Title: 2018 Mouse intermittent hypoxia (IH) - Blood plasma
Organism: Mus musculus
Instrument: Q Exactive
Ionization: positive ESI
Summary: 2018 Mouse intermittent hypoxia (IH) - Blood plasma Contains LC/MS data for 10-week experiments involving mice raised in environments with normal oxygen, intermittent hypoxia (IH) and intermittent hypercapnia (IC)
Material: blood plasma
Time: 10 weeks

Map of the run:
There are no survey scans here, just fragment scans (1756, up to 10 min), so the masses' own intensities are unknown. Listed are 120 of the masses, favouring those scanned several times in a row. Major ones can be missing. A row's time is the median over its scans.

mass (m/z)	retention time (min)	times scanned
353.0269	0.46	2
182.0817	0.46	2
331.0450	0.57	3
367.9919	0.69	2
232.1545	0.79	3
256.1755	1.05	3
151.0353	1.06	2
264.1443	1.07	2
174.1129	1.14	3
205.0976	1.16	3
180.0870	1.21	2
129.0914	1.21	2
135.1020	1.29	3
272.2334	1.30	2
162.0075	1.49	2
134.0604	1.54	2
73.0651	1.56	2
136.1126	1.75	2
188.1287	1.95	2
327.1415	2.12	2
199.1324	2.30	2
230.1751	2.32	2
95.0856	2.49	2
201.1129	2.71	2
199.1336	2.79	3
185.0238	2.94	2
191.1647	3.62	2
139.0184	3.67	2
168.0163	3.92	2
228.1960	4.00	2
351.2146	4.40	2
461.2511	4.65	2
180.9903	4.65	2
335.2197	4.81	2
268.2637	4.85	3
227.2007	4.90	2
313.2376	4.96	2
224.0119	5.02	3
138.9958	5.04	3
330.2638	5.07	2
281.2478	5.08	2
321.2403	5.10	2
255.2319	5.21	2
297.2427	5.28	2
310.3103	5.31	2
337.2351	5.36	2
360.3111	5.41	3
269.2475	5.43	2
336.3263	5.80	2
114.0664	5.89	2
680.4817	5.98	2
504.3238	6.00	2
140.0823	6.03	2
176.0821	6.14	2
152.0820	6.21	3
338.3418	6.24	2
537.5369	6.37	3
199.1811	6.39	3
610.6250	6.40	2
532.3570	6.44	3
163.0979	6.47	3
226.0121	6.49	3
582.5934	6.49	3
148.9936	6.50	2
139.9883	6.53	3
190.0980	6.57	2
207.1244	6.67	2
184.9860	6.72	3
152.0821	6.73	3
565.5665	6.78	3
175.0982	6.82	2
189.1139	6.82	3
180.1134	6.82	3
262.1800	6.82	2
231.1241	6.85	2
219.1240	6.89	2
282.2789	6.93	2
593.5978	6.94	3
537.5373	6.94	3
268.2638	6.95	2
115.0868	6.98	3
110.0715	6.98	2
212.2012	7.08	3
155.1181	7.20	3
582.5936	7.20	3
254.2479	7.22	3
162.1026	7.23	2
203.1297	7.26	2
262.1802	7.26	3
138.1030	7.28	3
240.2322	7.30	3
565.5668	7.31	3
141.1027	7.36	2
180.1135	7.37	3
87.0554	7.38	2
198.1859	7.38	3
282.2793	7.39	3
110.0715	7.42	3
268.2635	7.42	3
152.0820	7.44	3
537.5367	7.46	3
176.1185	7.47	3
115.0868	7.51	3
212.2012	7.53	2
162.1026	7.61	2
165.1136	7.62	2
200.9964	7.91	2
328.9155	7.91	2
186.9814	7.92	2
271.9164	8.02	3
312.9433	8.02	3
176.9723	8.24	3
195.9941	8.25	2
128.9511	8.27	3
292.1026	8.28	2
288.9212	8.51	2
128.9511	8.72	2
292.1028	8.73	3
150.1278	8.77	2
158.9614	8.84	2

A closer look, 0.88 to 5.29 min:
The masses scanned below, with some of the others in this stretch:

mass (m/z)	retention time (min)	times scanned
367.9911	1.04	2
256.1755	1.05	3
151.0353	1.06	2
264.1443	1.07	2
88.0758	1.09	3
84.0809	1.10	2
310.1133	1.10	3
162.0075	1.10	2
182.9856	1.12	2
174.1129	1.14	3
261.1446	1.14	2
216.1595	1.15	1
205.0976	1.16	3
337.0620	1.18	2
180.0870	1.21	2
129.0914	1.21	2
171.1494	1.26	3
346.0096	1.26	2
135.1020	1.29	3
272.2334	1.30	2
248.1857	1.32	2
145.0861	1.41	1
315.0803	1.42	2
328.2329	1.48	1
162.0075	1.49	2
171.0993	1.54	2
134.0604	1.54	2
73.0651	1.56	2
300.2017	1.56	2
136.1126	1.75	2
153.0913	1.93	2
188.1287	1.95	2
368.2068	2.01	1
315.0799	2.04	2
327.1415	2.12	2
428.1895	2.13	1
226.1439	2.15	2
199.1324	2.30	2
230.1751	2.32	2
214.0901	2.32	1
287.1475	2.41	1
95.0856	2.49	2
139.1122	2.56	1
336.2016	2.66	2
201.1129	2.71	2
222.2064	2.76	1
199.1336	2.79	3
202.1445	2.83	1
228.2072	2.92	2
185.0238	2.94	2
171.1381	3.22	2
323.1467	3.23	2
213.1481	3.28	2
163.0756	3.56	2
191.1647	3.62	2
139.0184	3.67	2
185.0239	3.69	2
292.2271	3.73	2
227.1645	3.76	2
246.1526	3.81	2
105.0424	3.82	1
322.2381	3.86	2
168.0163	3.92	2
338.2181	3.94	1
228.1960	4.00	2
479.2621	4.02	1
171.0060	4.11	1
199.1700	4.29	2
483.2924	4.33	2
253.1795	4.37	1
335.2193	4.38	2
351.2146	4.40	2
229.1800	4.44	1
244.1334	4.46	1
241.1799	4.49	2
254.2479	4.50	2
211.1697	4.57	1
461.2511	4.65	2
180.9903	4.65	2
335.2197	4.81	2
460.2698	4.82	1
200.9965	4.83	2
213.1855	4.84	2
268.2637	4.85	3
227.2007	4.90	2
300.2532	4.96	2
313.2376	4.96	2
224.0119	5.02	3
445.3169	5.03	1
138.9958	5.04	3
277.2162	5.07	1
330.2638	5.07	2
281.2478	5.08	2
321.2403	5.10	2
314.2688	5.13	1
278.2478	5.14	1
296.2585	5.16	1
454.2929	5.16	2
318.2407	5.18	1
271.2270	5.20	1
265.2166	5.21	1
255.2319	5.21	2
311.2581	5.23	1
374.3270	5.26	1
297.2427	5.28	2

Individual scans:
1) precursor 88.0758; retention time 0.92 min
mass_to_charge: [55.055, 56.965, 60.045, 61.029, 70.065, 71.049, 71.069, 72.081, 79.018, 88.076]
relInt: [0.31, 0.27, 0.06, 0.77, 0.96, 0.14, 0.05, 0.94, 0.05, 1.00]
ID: Likely formula C4H9NO ([M+H]+, ion C4H10NO+).

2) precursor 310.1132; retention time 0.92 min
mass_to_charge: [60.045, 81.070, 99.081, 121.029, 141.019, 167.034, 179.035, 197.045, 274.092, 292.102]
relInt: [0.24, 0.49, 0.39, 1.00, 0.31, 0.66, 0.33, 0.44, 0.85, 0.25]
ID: Likely N-acetylneuraminate, CC(=O)NC1C(O)CC(O)(C(=O)O)OC1C(O)C(O)CO or a close isomer (C11H19NO9, [M+H]+). Confidence 0.74. Class: Organooxygen compounds.
Peak formulas, by exact mass: 60.045 C2H6NO+; 81.070 C6H9+; 99.081 C6H11O+; 121.029 C7H5O2+; 141.019 C6H5O4+; 167.034 C8H7O4+; 179.035 C9H7O4+; 197.045 C9H9O5+; 274.092 C11H16NO7+; 292.102 C11H18NO8+
Structure candidates for C11H19NO9 [M+H]+, most likely first: 30% N-acetylneuraminate, CC(=O)NC1C(O)CC(O)(C(=O)O)OC1C(O)C(O)CO; 8% Aceneuramic acid, CC(=O)NC(C(O)CC(=O)C(=O)O)C(O)C(O)C(O)CO; 4% CC(=O)NC(C(O)C(O)CO)C1OC(O)(C(=O)O)CC1O; 3% CC(=O)NC1C(O)CC2(OC1C(O)C(O)CO)OC2(O)O; 55% none of these

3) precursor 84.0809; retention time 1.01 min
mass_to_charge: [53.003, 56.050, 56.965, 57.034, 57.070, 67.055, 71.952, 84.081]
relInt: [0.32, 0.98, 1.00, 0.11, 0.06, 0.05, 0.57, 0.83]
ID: Composition C5H10N+; not identified further.

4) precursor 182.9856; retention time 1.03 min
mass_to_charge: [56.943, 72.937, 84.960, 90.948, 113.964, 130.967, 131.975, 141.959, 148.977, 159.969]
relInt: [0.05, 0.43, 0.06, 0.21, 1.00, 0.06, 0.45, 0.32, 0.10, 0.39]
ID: Likely inorganic or metal-containing ion. Confidence 0.80.

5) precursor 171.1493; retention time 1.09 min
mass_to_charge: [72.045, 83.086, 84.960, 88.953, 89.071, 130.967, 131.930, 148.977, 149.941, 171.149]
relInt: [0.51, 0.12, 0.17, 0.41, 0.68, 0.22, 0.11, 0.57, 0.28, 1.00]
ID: Composition C9H19N2O+; not identified further.

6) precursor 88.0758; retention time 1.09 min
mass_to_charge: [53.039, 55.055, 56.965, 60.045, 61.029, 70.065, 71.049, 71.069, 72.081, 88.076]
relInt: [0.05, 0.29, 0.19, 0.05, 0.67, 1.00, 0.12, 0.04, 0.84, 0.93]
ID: Composition C4H10NO+; not identified further. Possibly formed in the source.

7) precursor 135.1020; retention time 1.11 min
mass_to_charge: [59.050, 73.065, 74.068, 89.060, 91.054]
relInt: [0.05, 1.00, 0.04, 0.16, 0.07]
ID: [M+H]+ of C6H14O3, probably 2-(2-Ethoxyethoxy)ethanol, CCOCCOCCO. Confidence 0.80.
Peak formulas, by exact mass: 59.050 C3H7O+; 73.065 C4H9O+; 89.060 C4H9O2+
Structure candidates for C6H14O3 [M+H]+, most likely first: 80% 2-(2-Ethoxyethoxy)ethanol, CCOCCOCCO; 20% none of these

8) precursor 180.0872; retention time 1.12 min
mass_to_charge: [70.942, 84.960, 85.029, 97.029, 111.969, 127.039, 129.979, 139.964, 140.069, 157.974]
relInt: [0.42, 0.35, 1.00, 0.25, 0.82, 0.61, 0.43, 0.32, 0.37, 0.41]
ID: Composition C6H14NO5+; not identified further.

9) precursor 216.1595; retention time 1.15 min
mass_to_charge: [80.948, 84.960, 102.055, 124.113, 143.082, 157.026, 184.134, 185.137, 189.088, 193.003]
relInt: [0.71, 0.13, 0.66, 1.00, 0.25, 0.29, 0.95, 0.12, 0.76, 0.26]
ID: Likely formula C11H21NO3 ([M+H]+, ion C11H22NO3+). Confidence 0.80.
Peak formulas, by exact mass: 102.055 C4H8NO2+; 124.113 C8H14N+; 184.134 C10H18NO2+

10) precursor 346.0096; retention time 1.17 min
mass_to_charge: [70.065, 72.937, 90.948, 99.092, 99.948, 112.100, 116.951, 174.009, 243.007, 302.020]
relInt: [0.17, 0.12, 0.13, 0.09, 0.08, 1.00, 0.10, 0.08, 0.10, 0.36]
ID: Reads as iron adduct ion (FeC10H14N2O8+). Confidence 0.67.

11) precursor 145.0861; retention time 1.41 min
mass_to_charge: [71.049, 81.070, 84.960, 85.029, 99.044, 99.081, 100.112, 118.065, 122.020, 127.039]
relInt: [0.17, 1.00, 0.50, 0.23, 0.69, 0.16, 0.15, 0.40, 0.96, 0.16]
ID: Likely formula C7H12O3 ([M+H]+, ion C7H13O3+). Some main peaks are unassigned, so the spectrum may be mixed.

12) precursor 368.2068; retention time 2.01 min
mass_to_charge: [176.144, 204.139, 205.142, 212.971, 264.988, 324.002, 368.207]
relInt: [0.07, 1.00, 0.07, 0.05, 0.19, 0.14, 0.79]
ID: Tentative formulas, best first: C19H30NO6+, score 0.33. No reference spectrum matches.

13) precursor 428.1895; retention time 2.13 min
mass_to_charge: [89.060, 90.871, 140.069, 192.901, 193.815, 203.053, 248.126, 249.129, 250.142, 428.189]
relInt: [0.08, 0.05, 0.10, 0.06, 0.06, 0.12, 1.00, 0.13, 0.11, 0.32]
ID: Likely formula C18H31NO9 ([M+Na]+, ion C18H31NNaO9+). Confidence 0.88.
Peak formulas, by exact mass: 89.060 C4H9O2+; 140.069 C5H11NNaO2+; 203.053 C6H12NaO6+; 248.126 C12H19NNaO3+; 250.142 C12H21NNaO3+; 428.189 precursor

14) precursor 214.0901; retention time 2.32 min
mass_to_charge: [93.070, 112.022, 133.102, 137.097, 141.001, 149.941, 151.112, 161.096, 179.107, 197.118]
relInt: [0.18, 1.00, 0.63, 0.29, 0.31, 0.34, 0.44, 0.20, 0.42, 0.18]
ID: Best ion formula, uncertain: C10H16NO2S+. Confidence 0.63.
Peak formulas, by exact mass: 93.070 C7H9+; 112.022 C5H6NS+; 133.102 C10H13+; 137.097 C9H13O+; 141.001 C6H5O2S+; 151.112 C10H15O+

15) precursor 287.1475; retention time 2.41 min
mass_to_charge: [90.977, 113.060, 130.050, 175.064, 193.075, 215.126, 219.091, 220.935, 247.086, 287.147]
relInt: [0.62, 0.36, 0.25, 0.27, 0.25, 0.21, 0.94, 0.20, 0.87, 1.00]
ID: Small ions: 113.060 C6H9O2+. No formula scored well. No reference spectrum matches.

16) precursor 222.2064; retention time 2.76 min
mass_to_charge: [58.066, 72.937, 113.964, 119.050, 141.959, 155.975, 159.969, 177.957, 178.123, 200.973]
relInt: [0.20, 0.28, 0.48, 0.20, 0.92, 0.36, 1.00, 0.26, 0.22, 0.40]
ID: No formula scored well. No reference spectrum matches.

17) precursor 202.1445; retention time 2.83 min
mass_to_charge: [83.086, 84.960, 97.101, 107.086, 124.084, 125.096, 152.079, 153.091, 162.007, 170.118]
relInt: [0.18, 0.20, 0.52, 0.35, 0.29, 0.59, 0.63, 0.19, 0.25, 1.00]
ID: Likely formula C10H19NO3 ([M+H]+, ion C10H20NO3+). Confidence 0.72.
Peak formulas, by exact mass: 83.086 C6H11+; 97.101 C7H13+; 107.086 C8H11+; 125.096 C8H13O+; 153.091 C9H13O2+; 170.118 C9H16NO2+
Structure candidates for C10H19NO3 [M+H]+, most likely first: 27% methyl 9-amino-9-oxononanoate, COC(=O)CCCCCCCC(N)=O; 73% none of these

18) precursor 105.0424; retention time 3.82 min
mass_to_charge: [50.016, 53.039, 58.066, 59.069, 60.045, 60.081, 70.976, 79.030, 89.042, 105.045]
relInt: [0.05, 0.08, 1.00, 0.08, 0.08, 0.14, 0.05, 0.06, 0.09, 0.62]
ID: Small ions: 60.045 C2H6NO+, 53.039 C4H5+. No formula scored well. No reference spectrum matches.

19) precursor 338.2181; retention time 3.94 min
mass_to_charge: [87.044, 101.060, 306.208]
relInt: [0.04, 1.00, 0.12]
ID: Best ion formula, uncertain: C15H32NO7+. Confidence 0.63.
Peak formulas, by exact mass: 87.044 C4H7O2+; 101.060 C5H9O2+
Structure candidates for C15H28O7 [M+NH4]+, most likely first: 14% 2-[2-[2-(2-acetyloxypropoxy)propoxy]propoxy]ethyl acetate, CC(=O)OCCOCC(C)OCC(C)OCC(C)OC(C)=O; 86% none of these

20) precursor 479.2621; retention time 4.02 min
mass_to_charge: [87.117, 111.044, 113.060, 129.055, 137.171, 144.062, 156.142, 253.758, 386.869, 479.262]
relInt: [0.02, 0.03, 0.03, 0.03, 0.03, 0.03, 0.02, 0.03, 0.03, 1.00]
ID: Best ion formula, uncertain: C24H40NaO8+.

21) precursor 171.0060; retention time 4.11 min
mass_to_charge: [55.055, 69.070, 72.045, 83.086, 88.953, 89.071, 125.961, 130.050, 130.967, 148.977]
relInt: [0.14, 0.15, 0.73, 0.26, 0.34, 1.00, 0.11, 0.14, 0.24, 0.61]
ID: No formula scored well. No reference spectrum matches.

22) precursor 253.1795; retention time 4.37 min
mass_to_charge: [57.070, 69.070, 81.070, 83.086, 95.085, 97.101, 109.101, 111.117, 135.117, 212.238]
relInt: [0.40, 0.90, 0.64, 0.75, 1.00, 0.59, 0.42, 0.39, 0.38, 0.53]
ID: Composition C15H25O3+; not identified further. Confidence 0.94.
Peak formulas, by exact mass: 57.070 C4H9+; 69.070 C5H9+; 81.070 C6H9+; 83.086 C6H11+; 95.085 C7H11+; 97.101 C7H13+; 109.101 C8H13+; 111.117 C8H15+; 135.117 C10H15+

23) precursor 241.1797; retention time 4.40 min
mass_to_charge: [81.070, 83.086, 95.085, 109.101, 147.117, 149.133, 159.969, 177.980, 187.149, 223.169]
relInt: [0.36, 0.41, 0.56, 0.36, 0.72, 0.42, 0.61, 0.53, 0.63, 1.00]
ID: Composition C14H25O3+; not identified further. Confidence 0.99.
Peak formulas, by exact mass: 81.070 C6H9+; 83.086 C6H11+; 95.085 C7H11+; 109.101 C8H13+; 147.117 C11H15+; 149.133 C11H17+; 187.149 C14H19+; 223.169 C14H23O2+

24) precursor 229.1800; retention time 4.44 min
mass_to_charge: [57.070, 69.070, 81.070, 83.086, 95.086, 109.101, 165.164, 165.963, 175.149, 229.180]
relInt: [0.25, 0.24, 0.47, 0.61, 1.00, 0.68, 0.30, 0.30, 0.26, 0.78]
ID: Composition C13H25O3+; not identified further. Confidence 1.00.
Peak formulas, by exact mass: 57.070 C4H9+; 69.070 C5H9+; 81.070 C6H9+; 83.086 C6H11+; 95.086 C7H11+; 109.101 C8H13+; 165.164 C12H21+; 175.149 C13H19+; 229.180 precursor

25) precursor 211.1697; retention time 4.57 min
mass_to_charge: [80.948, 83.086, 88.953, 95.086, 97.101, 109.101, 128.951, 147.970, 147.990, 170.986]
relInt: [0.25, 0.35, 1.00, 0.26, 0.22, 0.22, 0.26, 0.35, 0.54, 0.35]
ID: Composition C13H23O2+; not identified further. Some main peaks are unassigned, so the spectrum may be mixed.

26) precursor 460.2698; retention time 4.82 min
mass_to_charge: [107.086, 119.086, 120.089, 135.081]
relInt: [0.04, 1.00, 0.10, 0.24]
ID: Small ions: 135.081 C9H11O+, 119.086 C9H11+. No formula scored well. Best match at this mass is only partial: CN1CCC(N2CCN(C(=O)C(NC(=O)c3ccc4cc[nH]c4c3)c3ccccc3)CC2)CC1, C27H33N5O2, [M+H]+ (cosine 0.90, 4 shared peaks).

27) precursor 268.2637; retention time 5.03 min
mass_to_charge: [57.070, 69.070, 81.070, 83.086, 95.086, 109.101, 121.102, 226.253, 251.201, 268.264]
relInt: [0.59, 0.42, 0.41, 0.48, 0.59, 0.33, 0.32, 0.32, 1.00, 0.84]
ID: Likely formula C17H33NO ([M+H]+, ion C17H34NO+). Confidence 0.75.
Peak formulas, by exact mass: 57.070 C4H9+; 69.070 C5H9+; 81.070 C6H9+; 83.086 C6H11+; 95.086 C7H11+; 109.101 C8H13+; 121.102 C9H13+; 226.253 C15H32N+; 268.264 precursor

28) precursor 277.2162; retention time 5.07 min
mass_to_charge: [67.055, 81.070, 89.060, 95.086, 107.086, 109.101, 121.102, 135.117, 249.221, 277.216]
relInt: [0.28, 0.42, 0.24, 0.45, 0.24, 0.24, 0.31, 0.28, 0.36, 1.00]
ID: Composition C18H29O2+; not identified further. Confidence 1.00.
Peak formulas, by exact mass: 67.055 C5H7+; 81.070 C6H9+; 95.086 C7H11+; 107.086 C8H11+; 109.101 C8H13+; 121.102 C9H13+; 135.117 C10H15+; 249.221 C17H29O+; 277.216 precursor

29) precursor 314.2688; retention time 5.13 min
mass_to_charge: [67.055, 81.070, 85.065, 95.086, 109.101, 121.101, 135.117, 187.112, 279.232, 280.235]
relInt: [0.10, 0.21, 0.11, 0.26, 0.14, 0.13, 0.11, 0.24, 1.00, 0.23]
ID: Likely formula C18H32O3 ([M+NH4]+, ion C18H36NO3+). Confidence 0.96.
Peak formulas, by exact mass: 67.055 C5H7+; 81.070 C6H9+; 85.065 C5H9O+; 95.086 C7H11+; 109.101 C8H13+; 121.101 C9H13+; 135.117 C10H15+; 279.232 C18H31O2+

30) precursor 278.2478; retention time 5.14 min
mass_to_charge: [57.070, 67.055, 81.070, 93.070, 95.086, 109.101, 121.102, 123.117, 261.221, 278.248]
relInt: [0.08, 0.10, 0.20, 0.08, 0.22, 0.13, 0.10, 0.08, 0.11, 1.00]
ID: Composition C18H32NO+; not identified further. Confidence 0.96.
Peak formulas, by exact mass: 57.070 C4H9+; 67.055 C5H7+; 81.070 C6H9+; 93.070 C7H9+; 95.086 C7H11+; 109.101 C8H13+; 121.102 C9H13+; 123.117 C9H15+; 261.221 C18H29O+; 278.248 precursor

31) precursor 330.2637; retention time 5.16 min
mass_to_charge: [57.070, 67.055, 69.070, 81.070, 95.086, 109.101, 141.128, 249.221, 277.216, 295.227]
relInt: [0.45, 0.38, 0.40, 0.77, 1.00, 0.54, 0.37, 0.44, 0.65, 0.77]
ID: Likely formula C18H32O4 ([M+NH4]+, ion C18H36NO4+). Confidence 0.97.
Peak formulas, by exact mass: 57.070 C4H9+; 67.055 C5H7+; 69.070 C5H9+; 81.070 C6H9+; 95.086 C7H11+; 109.101 C8H13+; 141.128 C9H17O+; 249.221 C17H29O+; 277.216 C18H29O2+; 295.227 C18H31O3+

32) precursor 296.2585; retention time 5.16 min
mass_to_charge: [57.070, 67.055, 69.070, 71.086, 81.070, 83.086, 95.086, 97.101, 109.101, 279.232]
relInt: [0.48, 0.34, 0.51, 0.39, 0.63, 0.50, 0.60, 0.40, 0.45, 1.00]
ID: Composition C18H34NO2+; not identified further. Confidence 1.00.
Peak formulas, by exact mass: 57.070 C4H9+; 67.055 C5H7+; 69.070 C5H9+; 71.086 C5H11+; 81.070 C6H9+; 83.086 C6H11+; 95.086 C7H11+; 97.101 C7H13+; 109.101 C8H13+; 279.232 C18H31O2+

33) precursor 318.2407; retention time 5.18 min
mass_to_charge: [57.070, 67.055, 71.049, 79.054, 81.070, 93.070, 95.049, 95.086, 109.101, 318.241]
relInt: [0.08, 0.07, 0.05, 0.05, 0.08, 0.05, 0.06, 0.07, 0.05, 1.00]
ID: Composition C18H33NNaO2+; not identified further. Another ion of the same compound would help confirm this. Confidence 0.98.
Peak formulas, by exact mass: 57.070 C4H9+; 67.055 C5H7+; 71.049 C4H7O+; 79.054 C6H7+; 81.070 C6H9+; 93.070 C7H9+; 95.049 C6H7O+; 95.086 C7H11+; 109.101 C8H13+; 318.241 precursor

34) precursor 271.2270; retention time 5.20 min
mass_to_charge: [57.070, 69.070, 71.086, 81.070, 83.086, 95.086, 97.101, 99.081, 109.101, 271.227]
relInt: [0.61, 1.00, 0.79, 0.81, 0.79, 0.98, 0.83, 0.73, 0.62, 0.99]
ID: Composition C16H31O3+; not identified further. Confidence 0.97.
Peak formulas, by exact mass: 57.070 C4H9+; 69.070 C5H9+; 71.086 C5H11+; 81.070 C6H9+; 83.086 C6H11+; 95.086 C7H11+; 97.101 C7H13+; 99.081 C6H11O+; 109.101 C8H13+; 271.227 precursor

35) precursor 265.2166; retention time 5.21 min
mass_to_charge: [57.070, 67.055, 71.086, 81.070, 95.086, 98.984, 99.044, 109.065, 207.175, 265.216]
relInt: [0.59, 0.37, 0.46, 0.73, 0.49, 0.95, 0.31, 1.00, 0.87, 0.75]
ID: Composition C17H29O2+; not identified further. Confidence 1.00.
Peak formulas, by exact mass: 57.070 C4H9+; 67.055 C5H7+; 71.086 C5H11+; 81.070 C6H9+; 95.086 C7H11+; 99.044 C5H7O2+; 109.065 C7H9O+; 207.175 C14H23O+; 265.216 precursor

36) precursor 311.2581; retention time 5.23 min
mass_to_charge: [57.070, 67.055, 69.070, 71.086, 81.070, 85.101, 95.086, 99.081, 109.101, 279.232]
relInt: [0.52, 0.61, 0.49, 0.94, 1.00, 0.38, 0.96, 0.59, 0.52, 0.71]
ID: Composition C19H35O3+; not identified further. Confidence 1.00.
Peak formulas, by exact mass: 57.070 C4H9+; 67.055 C5H7+; 69.070 C5H9+; 71.086 C5H11+; 81.070 C6H9+; 85.101 C6H13+; 95.086 C7H11+; 99.081 C6H11O+; 109.101 C8H13+; 279.232 C18H31O2+

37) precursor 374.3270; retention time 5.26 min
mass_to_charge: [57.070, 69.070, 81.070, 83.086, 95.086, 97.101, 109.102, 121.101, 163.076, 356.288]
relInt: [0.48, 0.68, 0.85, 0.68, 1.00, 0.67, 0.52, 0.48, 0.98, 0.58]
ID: Likely formula C21H40O4 ([M+NH4]+, ion C21H44NO4+). Confidence 0.96.
Peak formulas, by exact mass: 57.070 C4H9+; 69.070 C5H9+; 81.070 C6H9+; 83.086 C6H11+; 95.086 C7H11+; 97.101 C7H13+; 109.102 C8H13+; 121.101 C9H13+

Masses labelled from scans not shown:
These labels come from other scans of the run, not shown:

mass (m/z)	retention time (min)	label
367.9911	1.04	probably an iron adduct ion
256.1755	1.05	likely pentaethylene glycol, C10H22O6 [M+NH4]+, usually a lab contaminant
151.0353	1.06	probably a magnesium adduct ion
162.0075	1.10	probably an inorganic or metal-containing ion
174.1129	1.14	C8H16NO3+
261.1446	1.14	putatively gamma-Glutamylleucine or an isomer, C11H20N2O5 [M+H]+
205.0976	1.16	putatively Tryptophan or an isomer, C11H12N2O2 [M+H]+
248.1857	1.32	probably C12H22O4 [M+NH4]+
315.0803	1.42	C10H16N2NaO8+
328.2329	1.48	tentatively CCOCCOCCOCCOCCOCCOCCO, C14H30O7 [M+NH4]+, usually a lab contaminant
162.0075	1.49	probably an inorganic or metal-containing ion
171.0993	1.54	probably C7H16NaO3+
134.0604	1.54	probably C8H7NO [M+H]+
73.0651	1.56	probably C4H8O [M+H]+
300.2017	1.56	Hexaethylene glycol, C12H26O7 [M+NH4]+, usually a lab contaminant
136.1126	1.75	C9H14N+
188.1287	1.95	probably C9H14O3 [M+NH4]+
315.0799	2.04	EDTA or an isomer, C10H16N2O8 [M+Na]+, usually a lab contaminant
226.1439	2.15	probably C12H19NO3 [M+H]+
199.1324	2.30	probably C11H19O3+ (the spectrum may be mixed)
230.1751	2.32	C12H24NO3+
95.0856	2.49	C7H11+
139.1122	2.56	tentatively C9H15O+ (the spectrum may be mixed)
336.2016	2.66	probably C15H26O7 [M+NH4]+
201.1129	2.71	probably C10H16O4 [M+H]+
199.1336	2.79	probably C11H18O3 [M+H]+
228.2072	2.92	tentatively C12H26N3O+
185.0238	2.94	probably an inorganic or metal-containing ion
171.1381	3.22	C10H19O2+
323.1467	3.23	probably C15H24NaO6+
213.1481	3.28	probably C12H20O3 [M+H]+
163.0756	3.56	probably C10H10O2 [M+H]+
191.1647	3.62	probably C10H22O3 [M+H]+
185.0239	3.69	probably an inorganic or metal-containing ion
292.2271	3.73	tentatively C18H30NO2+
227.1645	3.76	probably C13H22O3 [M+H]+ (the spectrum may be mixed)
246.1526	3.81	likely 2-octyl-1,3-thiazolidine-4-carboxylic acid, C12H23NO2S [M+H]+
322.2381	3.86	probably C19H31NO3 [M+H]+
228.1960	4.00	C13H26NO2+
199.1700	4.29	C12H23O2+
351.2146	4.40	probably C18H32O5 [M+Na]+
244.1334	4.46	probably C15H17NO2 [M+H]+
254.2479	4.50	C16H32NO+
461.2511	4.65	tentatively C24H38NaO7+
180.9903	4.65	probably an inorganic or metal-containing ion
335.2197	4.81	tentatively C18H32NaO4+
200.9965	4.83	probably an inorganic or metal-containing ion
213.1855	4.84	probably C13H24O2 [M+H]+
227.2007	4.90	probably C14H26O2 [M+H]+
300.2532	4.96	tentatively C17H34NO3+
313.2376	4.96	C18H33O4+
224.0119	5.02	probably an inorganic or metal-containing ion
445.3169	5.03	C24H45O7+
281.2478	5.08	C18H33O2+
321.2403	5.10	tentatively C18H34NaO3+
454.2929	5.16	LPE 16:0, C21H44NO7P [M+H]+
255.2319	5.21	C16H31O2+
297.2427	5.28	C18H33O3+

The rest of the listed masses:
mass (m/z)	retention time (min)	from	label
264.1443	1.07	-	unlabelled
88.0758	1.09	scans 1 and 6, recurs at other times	probably C4H9NO [M+H]+ (perhaps background, or a peak's tail)
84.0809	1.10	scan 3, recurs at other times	probably C5H10N+ (perhaps background, or a peak's tail)
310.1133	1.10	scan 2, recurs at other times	likely N-acetylneuraminate or an isomer, C11H19NO9 [M+H]+ (perhaps background, or a peak's tail)
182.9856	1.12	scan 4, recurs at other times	probably an inorganic or metal-containing ion (perhaps background, or a peak's tail)
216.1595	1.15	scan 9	probably C11H21NO3 [M+H]+
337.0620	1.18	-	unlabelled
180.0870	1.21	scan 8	probably C6H14NO5+
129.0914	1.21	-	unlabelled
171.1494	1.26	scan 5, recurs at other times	probably C9H19N2O+ (perhaps background, or a peak's tail)
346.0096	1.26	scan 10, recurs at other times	probably an iron adduct ion (perhaps background, or a peak's tail)
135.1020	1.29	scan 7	likely 2-(2-Ethoxyethoxy)ethanol, C6H14O3 [M+H]+, usually a lab contaminant
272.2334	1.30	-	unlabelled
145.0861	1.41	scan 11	probably C7H12O3 [M+H]+ (the spectrum may be mixed)
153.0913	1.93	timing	probably [M+H-H2O]+ of the molecule that gives 188.1287 (C9H14O3)
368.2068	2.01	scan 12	unlabelled
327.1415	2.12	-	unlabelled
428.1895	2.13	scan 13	probably C18H31NO9 [M+Na]+
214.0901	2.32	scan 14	tentatively C10H16NO2S+
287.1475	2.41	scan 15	unlabelled
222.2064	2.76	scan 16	unlabelled
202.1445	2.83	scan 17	probably C10H19NO3 [M+H]+
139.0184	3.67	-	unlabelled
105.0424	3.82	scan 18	unlabelled
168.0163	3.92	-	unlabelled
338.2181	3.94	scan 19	tentatively C15H32NO7+
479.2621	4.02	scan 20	tentatively C24H40NaO8+
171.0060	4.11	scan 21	unlabelled
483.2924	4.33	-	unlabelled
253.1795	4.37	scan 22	C15H25O3+
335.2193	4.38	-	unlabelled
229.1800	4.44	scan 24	C13H25O3+
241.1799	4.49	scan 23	C14H25O3+
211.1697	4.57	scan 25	probably C13H23O2+ (the spectrum may be mixed)
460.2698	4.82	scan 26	unlabelled
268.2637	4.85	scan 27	probably C17H33NO [M+H]+
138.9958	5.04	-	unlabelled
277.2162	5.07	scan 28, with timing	probably [M+H-2H2O]+ of the molecule that gives 330.2638 (C18H32O4)
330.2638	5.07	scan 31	probably C18H32O4 [M+NH4]+
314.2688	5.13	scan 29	probably C18H32O3 [M+NH4]+
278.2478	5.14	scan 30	C18H32NO+
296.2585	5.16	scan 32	C18H34NO2+
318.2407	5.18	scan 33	probably C18H33NNaO2+
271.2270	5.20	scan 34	C16H31O3+
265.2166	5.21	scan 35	C17H29O2+
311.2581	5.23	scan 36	C19H35O3+
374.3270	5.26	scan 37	probably C21H40O4 [M+NH4]+

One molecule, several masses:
- At 1.95 min, 2 masses probably come from one molecule, C9H14O3: 188.1287 [M+NH4]+ and 153.0913 [M+H-H2O]+.
- At 5.07 min, 2 masses probably come from one molecule, C18H32O4: 330.2638 [M+NH4]+ and 277.2162 [M+H-2H2O]+.